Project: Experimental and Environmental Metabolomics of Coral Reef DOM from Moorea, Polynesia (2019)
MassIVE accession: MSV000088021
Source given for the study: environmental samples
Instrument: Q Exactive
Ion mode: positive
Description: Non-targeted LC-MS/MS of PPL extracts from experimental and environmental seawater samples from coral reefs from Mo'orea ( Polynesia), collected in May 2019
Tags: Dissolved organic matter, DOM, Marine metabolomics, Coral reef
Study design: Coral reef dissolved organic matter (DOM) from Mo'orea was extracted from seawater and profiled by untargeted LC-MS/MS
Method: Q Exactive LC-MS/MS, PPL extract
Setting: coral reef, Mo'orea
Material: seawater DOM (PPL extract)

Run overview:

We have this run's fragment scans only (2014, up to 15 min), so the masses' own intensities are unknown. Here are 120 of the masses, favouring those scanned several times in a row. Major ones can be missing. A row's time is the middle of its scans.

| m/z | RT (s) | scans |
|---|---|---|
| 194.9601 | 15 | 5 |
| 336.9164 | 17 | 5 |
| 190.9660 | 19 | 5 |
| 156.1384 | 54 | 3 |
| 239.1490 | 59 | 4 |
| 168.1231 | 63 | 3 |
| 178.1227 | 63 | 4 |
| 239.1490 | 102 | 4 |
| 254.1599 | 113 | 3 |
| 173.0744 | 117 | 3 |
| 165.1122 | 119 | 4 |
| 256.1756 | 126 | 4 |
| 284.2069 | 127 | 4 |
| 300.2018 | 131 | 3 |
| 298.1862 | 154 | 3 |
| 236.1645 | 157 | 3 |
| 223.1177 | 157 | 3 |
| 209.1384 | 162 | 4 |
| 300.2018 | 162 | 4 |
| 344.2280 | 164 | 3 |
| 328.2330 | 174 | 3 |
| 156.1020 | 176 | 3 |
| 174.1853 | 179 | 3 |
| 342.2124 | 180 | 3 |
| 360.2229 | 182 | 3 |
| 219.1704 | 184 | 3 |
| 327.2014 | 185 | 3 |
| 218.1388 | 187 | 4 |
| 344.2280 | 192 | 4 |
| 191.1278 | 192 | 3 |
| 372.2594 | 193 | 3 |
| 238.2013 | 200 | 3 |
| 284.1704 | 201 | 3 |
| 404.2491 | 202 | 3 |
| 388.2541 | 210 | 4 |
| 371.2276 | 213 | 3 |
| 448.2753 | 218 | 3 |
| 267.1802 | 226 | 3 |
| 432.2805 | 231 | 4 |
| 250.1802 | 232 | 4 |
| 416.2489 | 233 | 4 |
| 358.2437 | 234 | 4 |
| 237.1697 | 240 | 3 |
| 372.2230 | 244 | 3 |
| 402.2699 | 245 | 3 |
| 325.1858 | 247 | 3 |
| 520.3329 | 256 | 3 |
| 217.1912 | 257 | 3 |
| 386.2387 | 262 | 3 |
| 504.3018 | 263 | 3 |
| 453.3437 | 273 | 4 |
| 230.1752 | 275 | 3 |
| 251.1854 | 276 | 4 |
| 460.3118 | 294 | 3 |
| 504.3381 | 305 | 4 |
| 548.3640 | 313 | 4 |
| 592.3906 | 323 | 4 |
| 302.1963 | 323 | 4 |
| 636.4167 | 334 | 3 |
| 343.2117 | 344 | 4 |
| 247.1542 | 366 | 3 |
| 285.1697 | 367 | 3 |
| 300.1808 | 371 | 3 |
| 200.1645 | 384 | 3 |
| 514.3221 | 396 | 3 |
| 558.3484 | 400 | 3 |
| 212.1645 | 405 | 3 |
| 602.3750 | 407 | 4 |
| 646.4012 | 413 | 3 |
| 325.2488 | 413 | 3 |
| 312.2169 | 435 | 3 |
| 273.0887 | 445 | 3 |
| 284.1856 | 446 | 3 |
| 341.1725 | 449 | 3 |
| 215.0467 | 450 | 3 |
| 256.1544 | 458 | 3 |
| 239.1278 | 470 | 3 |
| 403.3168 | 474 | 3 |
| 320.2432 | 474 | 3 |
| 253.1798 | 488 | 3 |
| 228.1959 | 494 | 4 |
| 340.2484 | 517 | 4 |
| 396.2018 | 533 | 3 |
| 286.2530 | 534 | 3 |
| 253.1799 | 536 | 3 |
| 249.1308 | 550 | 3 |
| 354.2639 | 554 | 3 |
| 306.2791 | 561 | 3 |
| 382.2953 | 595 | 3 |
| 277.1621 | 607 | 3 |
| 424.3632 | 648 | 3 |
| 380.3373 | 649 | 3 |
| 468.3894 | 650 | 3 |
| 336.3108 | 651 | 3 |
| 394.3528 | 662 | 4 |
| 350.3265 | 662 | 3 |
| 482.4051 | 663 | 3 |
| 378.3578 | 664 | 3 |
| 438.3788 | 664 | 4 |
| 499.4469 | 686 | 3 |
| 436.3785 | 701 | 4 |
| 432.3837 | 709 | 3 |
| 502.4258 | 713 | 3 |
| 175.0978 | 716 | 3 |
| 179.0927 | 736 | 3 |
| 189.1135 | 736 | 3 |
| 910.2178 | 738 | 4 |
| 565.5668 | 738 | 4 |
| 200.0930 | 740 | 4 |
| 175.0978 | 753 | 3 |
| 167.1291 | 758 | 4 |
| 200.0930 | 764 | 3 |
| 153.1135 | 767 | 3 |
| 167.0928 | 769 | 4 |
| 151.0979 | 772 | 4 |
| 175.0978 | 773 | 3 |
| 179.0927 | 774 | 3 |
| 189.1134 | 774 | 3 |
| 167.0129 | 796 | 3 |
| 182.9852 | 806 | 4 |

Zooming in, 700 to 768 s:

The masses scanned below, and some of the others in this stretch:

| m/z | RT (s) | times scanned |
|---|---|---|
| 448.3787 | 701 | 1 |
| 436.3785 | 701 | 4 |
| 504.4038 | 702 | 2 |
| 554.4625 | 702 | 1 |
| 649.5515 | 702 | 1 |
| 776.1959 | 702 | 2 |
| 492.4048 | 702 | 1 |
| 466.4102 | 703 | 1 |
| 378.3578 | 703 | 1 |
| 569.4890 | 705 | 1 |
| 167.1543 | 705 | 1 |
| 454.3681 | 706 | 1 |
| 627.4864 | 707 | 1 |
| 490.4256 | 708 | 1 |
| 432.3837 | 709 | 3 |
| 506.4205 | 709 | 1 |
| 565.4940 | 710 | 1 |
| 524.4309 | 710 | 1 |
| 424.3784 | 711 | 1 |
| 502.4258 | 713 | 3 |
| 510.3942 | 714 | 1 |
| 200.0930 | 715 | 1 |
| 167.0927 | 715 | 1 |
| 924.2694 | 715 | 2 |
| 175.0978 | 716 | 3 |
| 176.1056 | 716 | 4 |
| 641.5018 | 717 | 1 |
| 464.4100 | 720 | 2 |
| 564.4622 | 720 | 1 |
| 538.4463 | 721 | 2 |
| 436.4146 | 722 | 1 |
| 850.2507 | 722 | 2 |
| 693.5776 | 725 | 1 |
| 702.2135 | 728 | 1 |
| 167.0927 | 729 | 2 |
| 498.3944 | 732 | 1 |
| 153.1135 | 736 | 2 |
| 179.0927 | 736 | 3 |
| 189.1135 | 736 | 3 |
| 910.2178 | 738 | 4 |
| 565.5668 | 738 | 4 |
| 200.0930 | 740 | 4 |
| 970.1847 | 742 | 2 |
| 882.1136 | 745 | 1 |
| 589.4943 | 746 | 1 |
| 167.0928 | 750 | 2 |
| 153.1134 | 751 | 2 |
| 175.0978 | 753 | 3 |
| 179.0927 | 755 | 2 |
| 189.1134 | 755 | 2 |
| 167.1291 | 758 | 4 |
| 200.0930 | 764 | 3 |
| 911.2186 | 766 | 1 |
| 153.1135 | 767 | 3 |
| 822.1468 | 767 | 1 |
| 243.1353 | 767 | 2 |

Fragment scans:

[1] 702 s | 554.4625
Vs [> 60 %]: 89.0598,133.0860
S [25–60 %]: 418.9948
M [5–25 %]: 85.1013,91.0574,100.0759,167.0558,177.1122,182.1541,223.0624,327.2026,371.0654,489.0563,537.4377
[M+NH4]+ of C29H60O8; a weak lead is CCCCCCCCCCCCCCCOCCOCCOCCOCCOCCOCCOCCO or something close to it. Estimated probability 0.50. Likely class: Organooxygen compounds.
Possible structures for C29H60O8 [M+NH4]+ (probability): CCCCCCCCCCCCCCCOCCOCCOCCOCCOCCOCCOCCO, p=0.42; other, p=0.58
Assigned peaks: 85.1013: C6H13+; 167.0558: C5H11O6+; 182.1541: C11H20NO+; 537.4377: C29H61O8+ loss of NH3

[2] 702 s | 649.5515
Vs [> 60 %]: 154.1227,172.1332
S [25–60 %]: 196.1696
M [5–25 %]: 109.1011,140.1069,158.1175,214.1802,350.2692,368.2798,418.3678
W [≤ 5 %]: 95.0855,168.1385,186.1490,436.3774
Candidate ion formulas, none certain: C39H73N2O5+ 0.77. If C39H73N2O5+: assigned product ions: 418.3678 C27H48NO2+, 368.2798 C21H38NO4+, 350.2692 C21H36NO3+, 214.1802 C12H24NO2+, 196.1696 C12H22NO+, 186.1490 C10H20NO2+, 172.1332 C9H18NO2+, 158.1175 C8H16NO2+, 154.1227 C9H16NO+, 140.1069 C8H14NO+, 109.1011 C8H13+. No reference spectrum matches.

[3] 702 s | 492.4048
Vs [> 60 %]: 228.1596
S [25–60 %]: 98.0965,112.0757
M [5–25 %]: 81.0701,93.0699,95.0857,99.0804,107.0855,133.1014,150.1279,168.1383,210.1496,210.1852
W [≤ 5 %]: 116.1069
Composition C30H54NO4+; not identified further. Estimated probability 0.91.
Assigned peaks: 81.0701: C6H9+; 93.0699: C7H9+; 95.0857: C7H11+; 98.0965: C6H12N+; 99.0804: C6H11O+; 107.0855: C8H11+; 112.0757: C6H10NO+; 116.1069: C6H14NO+; 133.1014: C10H13+; 150.1279: C10H16N+; 168.1383: C10H18NO+; 210.1496: C12H20NO2+; 210.1852: C13H24NO+; 228.1596: C12H22NO3+

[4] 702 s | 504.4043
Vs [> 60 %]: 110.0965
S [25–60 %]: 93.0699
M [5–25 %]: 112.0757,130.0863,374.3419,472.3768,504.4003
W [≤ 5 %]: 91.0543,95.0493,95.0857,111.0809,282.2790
Precursor ion composition C31H54NO4+; no structure assigned.
Assigned peaks: 93.0699: C7H9+; 110.0965: C7H12N+; 112.0757: C6H10NO+; 130.0863: C6H12NO2+; 282.2790: C18H36NO+; 374.3419: C25H44NO+; 504.4003: C31H54NO4+ (precursor)

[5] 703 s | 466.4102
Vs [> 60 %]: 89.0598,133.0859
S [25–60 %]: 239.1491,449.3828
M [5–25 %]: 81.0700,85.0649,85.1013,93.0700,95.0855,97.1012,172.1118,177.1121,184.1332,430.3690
[M+NH4]+ of C25H52O6; a weak lead is CCCCCCCCCCCCCCCOCCOCCOCCOCCOCCO or something close to it. Estimated probability 0.50. Likely class: Organooxygen compounds.
Assigned peaks: 81.0700: C6H9+; 85.0649: C5H9O+; 85.1013: C6H13+; 93.0700: C7H9+; 95.0855: C7H11+; 97.1012: C7H13+; 184.1332: C10H18NO2+; 239.1491: C10H23O6+; 449.3828: C25H53O6+ loss of NH3

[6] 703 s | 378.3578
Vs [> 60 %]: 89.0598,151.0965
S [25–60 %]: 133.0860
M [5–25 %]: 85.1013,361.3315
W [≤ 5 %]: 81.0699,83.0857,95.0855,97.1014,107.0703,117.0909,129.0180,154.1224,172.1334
[M+NH4]+ of C21H44O4; a weak lead is 2-[2-(2-pentadecoxyethoxy)ethoxy]ethanol, CCCCCCCCCCCCCCCOCCOCCOCCO or something close to it. Estimated probability 0.66. Likely class: Organooxygen compounds.
Assigned peaks: 85.1013: C6H13+; 107.0703: C4H11O3+; 151.0965: C6H15O4+; 361.3315: C21H45O4+ loss of NH3

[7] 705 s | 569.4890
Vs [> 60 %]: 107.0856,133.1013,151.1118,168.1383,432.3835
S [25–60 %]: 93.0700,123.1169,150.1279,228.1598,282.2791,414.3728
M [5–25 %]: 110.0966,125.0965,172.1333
Tentative composition C33H65N2O5+. This ion alone may not settle the call. Estimated probability 0.67.
Assigned peaks: 93.0700: C7H9+; 107.0856: C8H11+; 110.0966: C7H12N+; 123.1169: C9H15+; 125.0965: C8H13O+; 133.1013: C10H13+; 150.1279: C10H16N+; 151.1118: C10H15O+; 168.1383: C10H18NO+; 172.1333: C9H18NO2+; 228.1598: C12H22NO3+; 282.2791: C18H36NO+

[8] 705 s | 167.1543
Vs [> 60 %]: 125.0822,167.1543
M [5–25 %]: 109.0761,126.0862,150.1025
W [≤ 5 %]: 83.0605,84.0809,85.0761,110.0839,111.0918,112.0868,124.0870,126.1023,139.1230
Tentative composition C10H19N2+. The call may need more than this one scan.

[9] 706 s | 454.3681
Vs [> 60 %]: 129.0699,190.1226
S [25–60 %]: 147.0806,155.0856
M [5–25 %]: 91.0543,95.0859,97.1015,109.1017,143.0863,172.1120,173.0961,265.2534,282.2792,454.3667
Tentative composition C30H48NO2+. Estimated probability 0.75.
Assigned peaks: 91.0543: C7H7+; 95.0859: C7H11+; 97.1015: C7H13+; 109.1017: C8H13+; 129.0699: C10H9+; 143.0863: C11H11+; 147.0806: C10H11O+; 155.0856: C12H11+; 172.1120: C12H14N+; 173.0961: C12H13O+; 190.1226: C12H16NO+; 265.2534: C18H33O+; 282.2792: C18H36NO+; 454.3667: C30H48NO2+ (precursor)

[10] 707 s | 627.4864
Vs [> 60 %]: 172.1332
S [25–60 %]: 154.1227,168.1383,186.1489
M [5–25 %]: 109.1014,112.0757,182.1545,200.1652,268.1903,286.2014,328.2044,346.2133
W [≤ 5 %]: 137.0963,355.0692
Low-mass fragments fit 172.1332 C9H18NO2+, 168.1383 C10H18NO+, 154.1227 C9H16NO+, 112.0757 C6H10NO+, 109.1014 C8H13+. No confident formula. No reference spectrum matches.

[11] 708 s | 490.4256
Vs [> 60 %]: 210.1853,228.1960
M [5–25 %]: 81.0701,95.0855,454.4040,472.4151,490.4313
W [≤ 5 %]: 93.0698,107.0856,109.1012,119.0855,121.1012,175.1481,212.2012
Tentatively the lipid Cer 31:4;O2 (C31H55NO3, [M+H]+). Estimated probability 0.69.
Assigned peaks: 81.0701: C6H9+; 95.0855: C7H11+; 109.1012: C8H13+; 210.1853: C13H24NO+; 212.2012: C13H26NO+; 228.1960: C13H26NO2+; 454.4040: C31H52NO+ loss of 2 H2O; 472.4151: C31H54NO2+ loss of H2O; 490.4313: C31H56NO3+ (precursor)

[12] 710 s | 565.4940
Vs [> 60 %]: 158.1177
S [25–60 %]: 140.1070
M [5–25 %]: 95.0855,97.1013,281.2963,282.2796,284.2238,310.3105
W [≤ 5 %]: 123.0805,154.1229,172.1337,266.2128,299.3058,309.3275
Tentative composition C34H65N2O4+. Estimated probability 0.56.
Assigned peaks: 95.0855: C7H11+; 97.1013: C7H13+; 140.1070: C8H14NO+; 158.1177: C8H16NO2+; 282.2796: C18H36NO+; 310.3105: C20H40NO+

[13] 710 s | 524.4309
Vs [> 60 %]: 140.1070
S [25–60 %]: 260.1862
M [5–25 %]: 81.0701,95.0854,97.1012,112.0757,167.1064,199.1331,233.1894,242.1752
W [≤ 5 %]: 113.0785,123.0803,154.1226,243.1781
Composition C31H58NO5+; not identified further. Estimated probability 0.96.
Assigned peaks: 81.0701: C6H9+; 95.0854: C7H11+; 97.1012: C7H13+; 112.0757: C6H10NO+; 123.0803: C8H11O+; 140.1070: C8H14NO+; 167.1064: C10H15O2+; 199.1331: C11H19O3+; 233.1894: C16H25O+; 242.1752: C13H24NO3+; 260.1862: C13H26NO4+

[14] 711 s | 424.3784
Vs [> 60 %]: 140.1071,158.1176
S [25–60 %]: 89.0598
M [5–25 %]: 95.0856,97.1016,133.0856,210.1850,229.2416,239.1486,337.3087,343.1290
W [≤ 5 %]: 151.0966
C26H50NO3+; most likely C26H49NO3 as [M+H]+. No structure assigned. Estimated probability 0.75.
Possible structures for C26H49NO3 [M+H]+ (probability): 4-[(octadecanoylamino)methyl]cyclohexane-1-carboxylic acid, CCCCCCCCCCCCCCCCCC(=O)NCC1CCC(C(=O)O)CC1, p=0.39; other, p=0.61
Assigned peaks: 95.0856: C7H11+; 97.1016: C7H13+; 140.1071: C8H14NO+; 158.1176: C8H16NO2+; 210.1850: C13H24NO+

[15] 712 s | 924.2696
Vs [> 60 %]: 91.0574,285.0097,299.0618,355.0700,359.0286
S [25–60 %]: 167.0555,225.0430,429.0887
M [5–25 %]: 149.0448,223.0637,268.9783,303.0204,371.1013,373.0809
Reads as siloxane background ion. Estimated probability 0.95.

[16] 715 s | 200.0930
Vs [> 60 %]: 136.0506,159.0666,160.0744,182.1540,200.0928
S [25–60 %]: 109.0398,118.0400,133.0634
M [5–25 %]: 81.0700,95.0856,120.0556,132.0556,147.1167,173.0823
Composition C10H10N5+; not identified further. A better scan would help confirm this. Estimated probability 0.91.
Assigned peaks: 118.0400: C6H4N3+ loss of C4H6N2; 120.0556: C6H6N3+ loss of C4H4N2; 132.0556: C7H6N3+ loss of C3H4N2; 133.0634: C7H7N3+•; 159.0666: C8H7N4+ loss of C2H3N; 160.0744: C8H8N4+•; 173.0823: C9H9N4+ loss of HCN; 200.0928: C10H10N5+ (precursor)

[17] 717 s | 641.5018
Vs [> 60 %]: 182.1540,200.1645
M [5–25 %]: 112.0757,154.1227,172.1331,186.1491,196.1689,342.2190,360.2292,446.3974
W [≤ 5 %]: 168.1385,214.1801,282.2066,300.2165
Low-mass fragments fit 172.1331 C9H18NO2+, 154.1227 C9H16NO+, 112.0757 C6H10NO+. Candidate ion formulas, none certain: C36H70N2O5P+ 0.13. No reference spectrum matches.

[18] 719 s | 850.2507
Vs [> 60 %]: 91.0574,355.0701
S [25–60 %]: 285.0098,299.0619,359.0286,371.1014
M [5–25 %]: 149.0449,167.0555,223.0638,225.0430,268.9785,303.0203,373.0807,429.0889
Reads as siloxane background ion. Estimated probability 0.95.

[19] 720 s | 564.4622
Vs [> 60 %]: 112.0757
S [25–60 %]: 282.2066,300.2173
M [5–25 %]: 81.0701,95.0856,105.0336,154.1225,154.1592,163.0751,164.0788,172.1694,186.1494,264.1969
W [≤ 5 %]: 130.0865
Composition C34H62NO5+; not identified further. Estimated probability 0.90.
Assigned peaks: 81.0701: C6H9+; 95.0856: C7H11+; 105.0336: C7H5O+; 112.0757: C6H10NO+; 130.0865: C6H12NO2+; 154.1225: C9H16NO+; 154.1592: C10H20N+; 163.0751: C10H11O2+; 172.1694: C10H22NO+; 186.1494: C10H20NO2+; 264.1969: C16H26NO2+; 282.2066: C16H28NO3+; 300.2173: C16H30NO4+

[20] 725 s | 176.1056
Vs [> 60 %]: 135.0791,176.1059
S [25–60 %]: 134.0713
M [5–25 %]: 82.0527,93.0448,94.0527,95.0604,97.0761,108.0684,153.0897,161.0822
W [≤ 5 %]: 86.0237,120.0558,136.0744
Low-mass fragments fit 161.0822 C8H9N4+, 134.0713 C7H8N3+. No confident formula. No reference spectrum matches.

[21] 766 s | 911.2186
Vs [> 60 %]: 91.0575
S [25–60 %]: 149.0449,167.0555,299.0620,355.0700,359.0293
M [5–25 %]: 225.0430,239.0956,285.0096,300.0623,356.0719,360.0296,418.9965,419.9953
Reads as siloxane background ion. Estimated probability 0.95.

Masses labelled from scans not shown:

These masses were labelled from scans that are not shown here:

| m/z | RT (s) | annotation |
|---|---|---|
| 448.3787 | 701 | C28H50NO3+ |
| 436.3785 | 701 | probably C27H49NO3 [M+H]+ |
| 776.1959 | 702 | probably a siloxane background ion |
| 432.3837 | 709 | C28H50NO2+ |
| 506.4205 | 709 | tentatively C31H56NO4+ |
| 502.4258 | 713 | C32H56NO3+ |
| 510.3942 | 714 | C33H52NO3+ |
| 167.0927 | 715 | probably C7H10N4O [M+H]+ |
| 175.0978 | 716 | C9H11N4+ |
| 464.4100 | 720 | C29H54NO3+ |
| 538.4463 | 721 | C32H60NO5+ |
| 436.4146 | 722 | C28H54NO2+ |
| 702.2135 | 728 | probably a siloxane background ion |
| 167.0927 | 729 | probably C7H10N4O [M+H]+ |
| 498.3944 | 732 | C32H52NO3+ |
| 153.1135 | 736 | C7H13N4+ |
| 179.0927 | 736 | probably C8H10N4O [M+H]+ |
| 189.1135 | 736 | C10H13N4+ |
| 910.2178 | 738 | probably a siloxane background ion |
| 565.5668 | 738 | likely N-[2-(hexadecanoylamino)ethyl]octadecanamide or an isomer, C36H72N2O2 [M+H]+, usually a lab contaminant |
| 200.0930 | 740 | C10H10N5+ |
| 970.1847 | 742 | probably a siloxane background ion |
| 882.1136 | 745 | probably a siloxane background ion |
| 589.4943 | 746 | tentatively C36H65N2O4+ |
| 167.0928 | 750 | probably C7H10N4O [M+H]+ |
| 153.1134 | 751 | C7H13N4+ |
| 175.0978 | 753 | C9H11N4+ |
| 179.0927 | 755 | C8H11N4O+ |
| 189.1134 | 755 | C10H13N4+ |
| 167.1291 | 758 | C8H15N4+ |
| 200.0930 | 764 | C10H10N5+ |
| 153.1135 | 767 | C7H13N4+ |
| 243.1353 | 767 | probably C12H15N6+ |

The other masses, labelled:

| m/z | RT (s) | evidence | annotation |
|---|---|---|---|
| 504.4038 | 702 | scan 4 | C31H54NO4+ |
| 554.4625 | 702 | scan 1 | tentatively CCCCCCCCCCCCCCCOCCOCCOCCOCCOCCOCCOCCO or an isomer, C29H60O8 [M+NH4]+, usually a lab contaminant |
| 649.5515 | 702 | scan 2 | unassigned |
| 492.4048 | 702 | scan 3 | C30H54NO4+ |
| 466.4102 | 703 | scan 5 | tentatively CCCCCCCCCCCCCCCOCCOCCOCCOCCOCCO or an isomer, C25H52O6 [M+NH4]+, usually a lab contaminant |
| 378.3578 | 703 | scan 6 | tentatively 2-[2-(2-pentadecoxyethoxy)ethoxy]ethanol or an isomer, C21H44O4 [M+NH4]+, usually a lab contaminant |
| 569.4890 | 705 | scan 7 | tentatively C33H65N2O5+ |
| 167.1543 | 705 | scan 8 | tentatively C10H19N2+ |
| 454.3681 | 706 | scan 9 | tentatively C30H48NO2+ |
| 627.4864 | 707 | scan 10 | unassigned |
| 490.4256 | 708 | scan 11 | tentatively Cer 31:4;O2, C31H55NO3 [M+H]+ |
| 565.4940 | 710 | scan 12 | tentatively C34H65N2O4+ |
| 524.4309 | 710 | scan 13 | C31H58NO5+ |
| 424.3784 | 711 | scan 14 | probably C26H49NO3 [M+H]+ |
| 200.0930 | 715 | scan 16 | probably C10H10N5+ |
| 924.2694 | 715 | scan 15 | probably a siloxane background ion |
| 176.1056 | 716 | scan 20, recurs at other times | unassigned (perhaps background, or a peak's tail) |
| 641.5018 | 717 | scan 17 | unassigned |
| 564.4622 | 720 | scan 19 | C34H62NO5+ |
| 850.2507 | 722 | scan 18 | probably a siloxane background ion |
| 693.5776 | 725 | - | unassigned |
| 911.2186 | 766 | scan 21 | probably a siloxane background ion |
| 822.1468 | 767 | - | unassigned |